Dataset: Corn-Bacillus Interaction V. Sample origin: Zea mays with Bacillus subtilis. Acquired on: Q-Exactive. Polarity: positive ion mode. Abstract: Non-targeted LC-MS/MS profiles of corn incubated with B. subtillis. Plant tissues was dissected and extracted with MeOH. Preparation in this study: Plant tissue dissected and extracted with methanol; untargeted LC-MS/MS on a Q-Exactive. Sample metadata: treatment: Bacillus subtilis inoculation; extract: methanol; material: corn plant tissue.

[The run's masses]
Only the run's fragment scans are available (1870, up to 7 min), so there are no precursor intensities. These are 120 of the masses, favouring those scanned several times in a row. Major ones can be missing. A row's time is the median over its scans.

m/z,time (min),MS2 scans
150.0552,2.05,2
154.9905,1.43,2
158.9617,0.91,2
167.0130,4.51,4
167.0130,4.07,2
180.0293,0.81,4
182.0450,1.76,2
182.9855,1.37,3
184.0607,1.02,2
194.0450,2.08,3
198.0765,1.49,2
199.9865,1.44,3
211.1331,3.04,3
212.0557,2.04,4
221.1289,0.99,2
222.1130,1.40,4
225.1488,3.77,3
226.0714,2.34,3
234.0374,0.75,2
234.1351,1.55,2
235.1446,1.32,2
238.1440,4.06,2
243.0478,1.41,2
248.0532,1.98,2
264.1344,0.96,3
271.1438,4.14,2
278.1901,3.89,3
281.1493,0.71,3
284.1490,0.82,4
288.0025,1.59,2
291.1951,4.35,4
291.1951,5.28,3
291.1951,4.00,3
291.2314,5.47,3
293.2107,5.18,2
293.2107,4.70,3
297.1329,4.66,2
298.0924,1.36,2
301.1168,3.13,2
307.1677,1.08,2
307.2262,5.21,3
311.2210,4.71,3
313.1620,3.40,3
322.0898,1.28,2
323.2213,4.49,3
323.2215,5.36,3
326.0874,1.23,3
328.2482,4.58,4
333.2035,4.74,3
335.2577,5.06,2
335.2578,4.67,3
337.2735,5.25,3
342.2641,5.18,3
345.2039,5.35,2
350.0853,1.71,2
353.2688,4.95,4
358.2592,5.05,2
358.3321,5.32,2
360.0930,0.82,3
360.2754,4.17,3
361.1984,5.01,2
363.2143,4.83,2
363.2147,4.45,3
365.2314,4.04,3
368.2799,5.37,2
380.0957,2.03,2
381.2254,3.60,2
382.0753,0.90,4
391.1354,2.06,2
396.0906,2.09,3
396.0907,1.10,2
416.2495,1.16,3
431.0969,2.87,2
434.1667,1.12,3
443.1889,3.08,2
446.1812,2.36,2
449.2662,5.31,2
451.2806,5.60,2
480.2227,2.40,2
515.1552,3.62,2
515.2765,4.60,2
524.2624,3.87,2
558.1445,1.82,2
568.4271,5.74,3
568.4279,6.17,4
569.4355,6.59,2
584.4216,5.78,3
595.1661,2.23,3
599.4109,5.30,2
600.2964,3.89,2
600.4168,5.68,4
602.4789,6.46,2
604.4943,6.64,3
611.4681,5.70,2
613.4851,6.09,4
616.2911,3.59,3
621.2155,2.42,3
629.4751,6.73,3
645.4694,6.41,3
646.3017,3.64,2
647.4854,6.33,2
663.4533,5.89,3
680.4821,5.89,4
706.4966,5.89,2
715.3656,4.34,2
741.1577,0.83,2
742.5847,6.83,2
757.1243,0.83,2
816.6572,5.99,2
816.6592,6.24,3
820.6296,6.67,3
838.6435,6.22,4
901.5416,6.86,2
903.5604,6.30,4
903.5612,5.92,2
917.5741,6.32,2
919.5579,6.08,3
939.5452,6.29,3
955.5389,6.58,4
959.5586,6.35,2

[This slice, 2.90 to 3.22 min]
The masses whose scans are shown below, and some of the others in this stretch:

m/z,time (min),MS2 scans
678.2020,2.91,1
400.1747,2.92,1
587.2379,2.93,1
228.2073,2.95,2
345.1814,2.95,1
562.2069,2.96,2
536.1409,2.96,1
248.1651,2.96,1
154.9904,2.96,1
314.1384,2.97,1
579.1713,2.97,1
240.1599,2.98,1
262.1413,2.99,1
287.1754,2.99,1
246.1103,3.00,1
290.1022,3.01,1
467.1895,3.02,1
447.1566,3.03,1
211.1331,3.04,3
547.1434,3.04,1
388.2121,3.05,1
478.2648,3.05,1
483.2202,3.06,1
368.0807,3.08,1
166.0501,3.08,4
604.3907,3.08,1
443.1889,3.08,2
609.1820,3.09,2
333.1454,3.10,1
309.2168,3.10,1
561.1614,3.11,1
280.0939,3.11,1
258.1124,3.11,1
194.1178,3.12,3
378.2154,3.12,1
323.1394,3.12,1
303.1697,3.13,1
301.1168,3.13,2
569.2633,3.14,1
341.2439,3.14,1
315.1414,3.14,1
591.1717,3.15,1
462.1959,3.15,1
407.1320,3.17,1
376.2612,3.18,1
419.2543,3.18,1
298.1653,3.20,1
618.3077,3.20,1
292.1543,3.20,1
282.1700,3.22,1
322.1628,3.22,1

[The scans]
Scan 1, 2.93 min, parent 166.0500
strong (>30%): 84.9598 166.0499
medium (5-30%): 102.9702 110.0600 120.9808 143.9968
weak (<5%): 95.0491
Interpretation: Probably not a sample metabolite as such: calcium adduct ion, CaC2H12N3O3+.

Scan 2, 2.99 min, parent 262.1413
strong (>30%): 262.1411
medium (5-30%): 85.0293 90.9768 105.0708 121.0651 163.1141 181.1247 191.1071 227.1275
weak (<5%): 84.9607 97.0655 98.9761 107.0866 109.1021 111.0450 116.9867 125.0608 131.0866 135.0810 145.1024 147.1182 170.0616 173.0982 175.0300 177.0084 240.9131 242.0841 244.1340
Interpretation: The ion is C13H21NNaO3+. This ion alone may not settle the call.

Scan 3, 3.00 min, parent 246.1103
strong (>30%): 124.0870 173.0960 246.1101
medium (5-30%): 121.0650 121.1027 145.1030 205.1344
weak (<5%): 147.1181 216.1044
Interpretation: Tentative composition C12H17NNaO3+. This ion alone may not settle the call.

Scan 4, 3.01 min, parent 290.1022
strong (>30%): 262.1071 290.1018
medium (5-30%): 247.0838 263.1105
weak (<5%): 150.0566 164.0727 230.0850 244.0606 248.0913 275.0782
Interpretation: Precursor loses CO to 262.1071. C15H16NO5+; most likely C15H15NO5 as [M+H]+. No structure assigned.

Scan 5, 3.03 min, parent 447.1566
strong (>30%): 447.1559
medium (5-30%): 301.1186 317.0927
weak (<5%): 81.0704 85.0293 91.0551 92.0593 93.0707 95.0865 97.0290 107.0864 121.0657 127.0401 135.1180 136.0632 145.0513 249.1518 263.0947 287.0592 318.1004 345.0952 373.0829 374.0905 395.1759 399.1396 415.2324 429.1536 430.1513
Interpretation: Assigned product ions: 373.0829 C16H18N2NaO5S+, 317.0927 C14H18N2NaO3S+, 91.0551 C7H7+. Tentative composition C20H28N2NaO6S+.

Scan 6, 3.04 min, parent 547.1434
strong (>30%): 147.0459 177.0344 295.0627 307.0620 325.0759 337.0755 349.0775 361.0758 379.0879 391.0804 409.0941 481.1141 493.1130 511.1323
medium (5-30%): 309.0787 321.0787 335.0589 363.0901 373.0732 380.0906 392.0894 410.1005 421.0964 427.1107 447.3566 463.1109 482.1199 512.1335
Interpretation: Precursor loses 3 H2O to 493.1130.

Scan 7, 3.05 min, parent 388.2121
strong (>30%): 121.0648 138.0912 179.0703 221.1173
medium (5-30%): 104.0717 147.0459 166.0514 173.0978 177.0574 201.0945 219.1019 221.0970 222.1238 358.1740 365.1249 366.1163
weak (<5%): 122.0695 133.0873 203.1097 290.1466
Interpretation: Peaks explained: 221.1173 C13H17O3+, 179.0703 C10H11O3+, 138.0912 C8H12NO+, 121.0648 C8H9O+. Tentative composition C22H30NO5+.

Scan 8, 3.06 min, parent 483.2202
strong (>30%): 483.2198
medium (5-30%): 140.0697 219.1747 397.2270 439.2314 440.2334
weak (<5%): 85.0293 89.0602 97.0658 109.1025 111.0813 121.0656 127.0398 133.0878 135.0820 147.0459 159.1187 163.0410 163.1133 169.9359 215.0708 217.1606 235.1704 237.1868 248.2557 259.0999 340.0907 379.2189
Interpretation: Precursor loses CO2 to 439.2314. Tentative composition C22H36NaO10+.

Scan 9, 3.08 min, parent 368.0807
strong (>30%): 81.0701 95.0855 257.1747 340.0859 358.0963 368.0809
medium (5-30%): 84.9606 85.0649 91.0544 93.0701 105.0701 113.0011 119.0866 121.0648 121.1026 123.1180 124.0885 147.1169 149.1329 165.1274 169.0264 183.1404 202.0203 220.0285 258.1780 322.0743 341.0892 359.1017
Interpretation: Precursor loses CO to 340.0859, CH2O2 to 322.0743. Low-mass fragments fit 147.1169 C11H15+, 105.0701 C8H9+, 95.0855 C7H11+, 93.0701 C7H9+, 81.0701 C6H9+.

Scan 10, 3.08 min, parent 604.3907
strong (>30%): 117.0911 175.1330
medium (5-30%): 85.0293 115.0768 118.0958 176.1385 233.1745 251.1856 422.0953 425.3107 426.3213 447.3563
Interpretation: Fragment formulas: 426.3213 C24H44NO5+, 425.3107 C21H45O8+, 251.1856 C12H27O5+, 233.1745 C12H25O4+, 175.1330 C9H19O3+, 117.0911 C6H13O2+. C27H58NO13+; most likely C27H54O13 as [M+NH4]+. No structure assigned.
Ranked candidates for C27H54O13 [M+NH4]+:
- CC(O)COC(C)COC(C)COC(C)COC(C)COC(C)COC(C)COC1OC(CO)C(O)C(O)C1O (in silico): 0.14
- CC(CO)OCC(C)OCC(C)OCC(C)OCC(C)OCC(C)OCC(C)OC1OC(CO)C(O)C(O)C1O (in silico): 0.04
- not listed: 0.82

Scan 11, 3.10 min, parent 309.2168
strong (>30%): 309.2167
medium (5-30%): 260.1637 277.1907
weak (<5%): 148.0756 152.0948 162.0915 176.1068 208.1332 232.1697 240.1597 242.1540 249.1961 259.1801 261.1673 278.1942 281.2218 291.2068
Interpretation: Precursor loses CH4O to 277.1907. Tentative composition C17H29N2O3+. A better scan would help confirm this.

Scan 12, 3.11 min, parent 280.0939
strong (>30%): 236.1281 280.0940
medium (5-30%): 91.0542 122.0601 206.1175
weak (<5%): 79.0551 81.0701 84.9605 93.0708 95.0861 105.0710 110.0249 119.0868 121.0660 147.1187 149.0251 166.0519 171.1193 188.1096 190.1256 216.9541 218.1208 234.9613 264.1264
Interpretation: The ion is C15H15NNaO3+. This ion alone may not settle the call.

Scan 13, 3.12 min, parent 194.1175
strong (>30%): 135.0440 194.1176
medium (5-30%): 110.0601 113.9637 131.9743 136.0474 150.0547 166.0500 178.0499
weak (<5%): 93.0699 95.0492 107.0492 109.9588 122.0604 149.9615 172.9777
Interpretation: Precursor loses C3H9N to 135.0440. C11H16NO2+; most likely C11H15NO2 as [M+H]+. No structure assigned.

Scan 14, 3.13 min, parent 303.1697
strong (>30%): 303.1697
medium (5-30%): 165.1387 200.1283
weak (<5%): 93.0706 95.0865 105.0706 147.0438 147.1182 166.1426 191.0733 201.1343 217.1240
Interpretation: C17H23N2O3+; most likely C17H22N2O3 as [M+H]+. No structure assigned. A better scan would help confirm this.

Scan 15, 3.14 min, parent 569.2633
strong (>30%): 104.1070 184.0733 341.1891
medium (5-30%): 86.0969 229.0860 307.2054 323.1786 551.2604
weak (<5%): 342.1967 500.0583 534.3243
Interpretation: Low-mass fragments fit 104.1070 C5H14NO+, 86.0969 C5H12N+.

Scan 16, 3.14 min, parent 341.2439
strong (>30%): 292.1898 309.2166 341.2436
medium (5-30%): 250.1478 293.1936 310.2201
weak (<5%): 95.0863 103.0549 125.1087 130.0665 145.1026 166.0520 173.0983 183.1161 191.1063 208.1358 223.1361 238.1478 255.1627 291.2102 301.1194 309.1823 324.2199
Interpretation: Precursor loses CH4O to 309.2166. Tentative composition C18H33N2O4+. The call may need more than this one scan.

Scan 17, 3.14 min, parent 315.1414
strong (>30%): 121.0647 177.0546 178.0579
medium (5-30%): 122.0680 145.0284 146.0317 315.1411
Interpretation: Tentative composition C18H20NO4+. What was isolated is the M+1 isotope of that ion.

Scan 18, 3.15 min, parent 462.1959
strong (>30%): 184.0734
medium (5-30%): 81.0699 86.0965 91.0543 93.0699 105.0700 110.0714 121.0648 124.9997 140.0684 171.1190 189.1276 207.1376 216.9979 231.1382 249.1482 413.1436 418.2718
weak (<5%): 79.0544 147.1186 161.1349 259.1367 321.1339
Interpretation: Low-mass fragments fit 105.0700 C8H9+, 93.0699 C7H9+, 91.0543 C7H7+, 86.0965 C5H12N+, 81.0699 C6H9+.

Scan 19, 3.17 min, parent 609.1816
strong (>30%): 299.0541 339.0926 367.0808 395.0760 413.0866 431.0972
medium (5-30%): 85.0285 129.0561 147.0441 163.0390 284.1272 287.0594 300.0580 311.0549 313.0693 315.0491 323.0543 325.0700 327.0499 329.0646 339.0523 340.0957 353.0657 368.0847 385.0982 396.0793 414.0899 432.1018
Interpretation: Peaks explained: 431.0972 C21H19O10+, 413.0866 C21H17O9+, 299.0541 C16H11O6+. C28H33O15+; most likely C28H32O15 as [M+H]+. No structure assigned.

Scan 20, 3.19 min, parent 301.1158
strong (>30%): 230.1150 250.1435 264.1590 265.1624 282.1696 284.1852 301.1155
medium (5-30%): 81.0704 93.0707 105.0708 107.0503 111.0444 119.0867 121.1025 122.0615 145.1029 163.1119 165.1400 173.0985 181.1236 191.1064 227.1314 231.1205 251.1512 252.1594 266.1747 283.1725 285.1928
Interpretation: Low-mass fragments fit 111.0444 C6H7O2+, 107.0503 C7H7O+, 105.0708 C8H9+, 93.0707 C7H9+, 81.0704 C6H9+.

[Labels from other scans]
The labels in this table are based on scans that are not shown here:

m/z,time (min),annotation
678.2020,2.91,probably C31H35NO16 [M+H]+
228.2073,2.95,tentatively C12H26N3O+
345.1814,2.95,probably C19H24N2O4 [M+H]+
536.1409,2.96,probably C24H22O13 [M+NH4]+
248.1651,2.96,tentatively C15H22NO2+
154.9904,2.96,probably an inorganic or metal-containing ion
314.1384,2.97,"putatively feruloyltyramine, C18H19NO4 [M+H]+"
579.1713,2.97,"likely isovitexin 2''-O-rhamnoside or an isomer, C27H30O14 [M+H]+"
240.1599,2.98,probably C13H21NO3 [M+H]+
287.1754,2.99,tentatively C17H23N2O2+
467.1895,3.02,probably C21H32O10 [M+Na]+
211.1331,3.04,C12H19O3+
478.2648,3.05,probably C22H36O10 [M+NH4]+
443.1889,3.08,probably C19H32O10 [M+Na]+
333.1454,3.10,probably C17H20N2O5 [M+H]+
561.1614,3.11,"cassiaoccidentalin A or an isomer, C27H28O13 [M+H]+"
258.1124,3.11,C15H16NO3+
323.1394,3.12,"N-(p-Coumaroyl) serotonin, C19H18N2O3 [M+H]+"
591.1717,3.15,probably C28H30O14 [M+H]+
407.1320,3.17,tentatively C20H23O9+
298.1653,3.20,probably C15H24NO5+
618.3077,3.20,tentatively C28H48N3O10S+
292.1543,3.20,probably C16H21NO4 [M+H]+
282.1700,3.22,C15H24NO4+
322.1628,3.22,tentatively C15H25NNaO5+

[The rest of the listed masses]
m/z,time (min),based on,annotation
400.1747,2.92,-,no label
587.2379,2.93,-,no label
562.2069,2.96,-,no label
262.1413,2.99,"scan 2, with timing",probably [M+Na]+ of the molecule that gives 240.1599 (C13H21NO3)
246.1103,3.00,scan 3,tentatively C12H17NNaO3+
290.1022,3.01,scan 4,probably C15H15NO5 [M+H]+
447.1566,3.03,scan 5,tentatively C20H28N2NaO6S+
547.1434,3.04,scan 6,no label
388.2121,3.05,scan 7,tentatively C22H30NO5+
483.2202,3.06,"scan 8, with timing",probably [M+Na]+ of the molecule that gives 478.2648 (C22H36O10)
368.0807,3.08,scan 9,no label
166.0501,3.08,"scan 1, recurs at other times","probably a calcium adduct ion (perhaps background, or a peak's tail)"
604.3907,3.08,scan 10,probably C27H54O13 [M+NH4]+
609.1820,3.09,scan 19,probably C28H32O15 [M+H]+
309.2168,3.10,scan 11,tentatively C17H29N2O3+
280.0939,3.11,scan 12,probably C15H15NNaO3+
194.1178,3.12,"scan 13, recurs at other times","probably C11H15NO2 [M+H]+ (perhaps background, or a peak's tail)"
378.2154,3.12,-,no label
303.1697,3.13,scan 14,probably C17H22N2O3 [M+H]+
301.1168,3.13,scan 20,no label
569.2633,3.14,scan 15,no label
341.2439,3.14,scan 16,tentatively C18H33N2O4+
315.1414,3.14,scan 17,perhaps an isotope peak of C18H20NO4+
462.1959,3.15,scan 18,no label
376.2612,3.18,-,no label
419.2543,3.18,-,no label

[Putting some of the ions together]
- At 2.98 min, 2 masses probably come from one molecule, C13H21NO3: 240.1599 [M+H]+ and 262.1413 [M+Na]+.
- At 3.05 min, 2 masses probably come from one molecule, C22H36O10: 478.2648 [M+NH4]+ and 483.2202 [M+Na]+.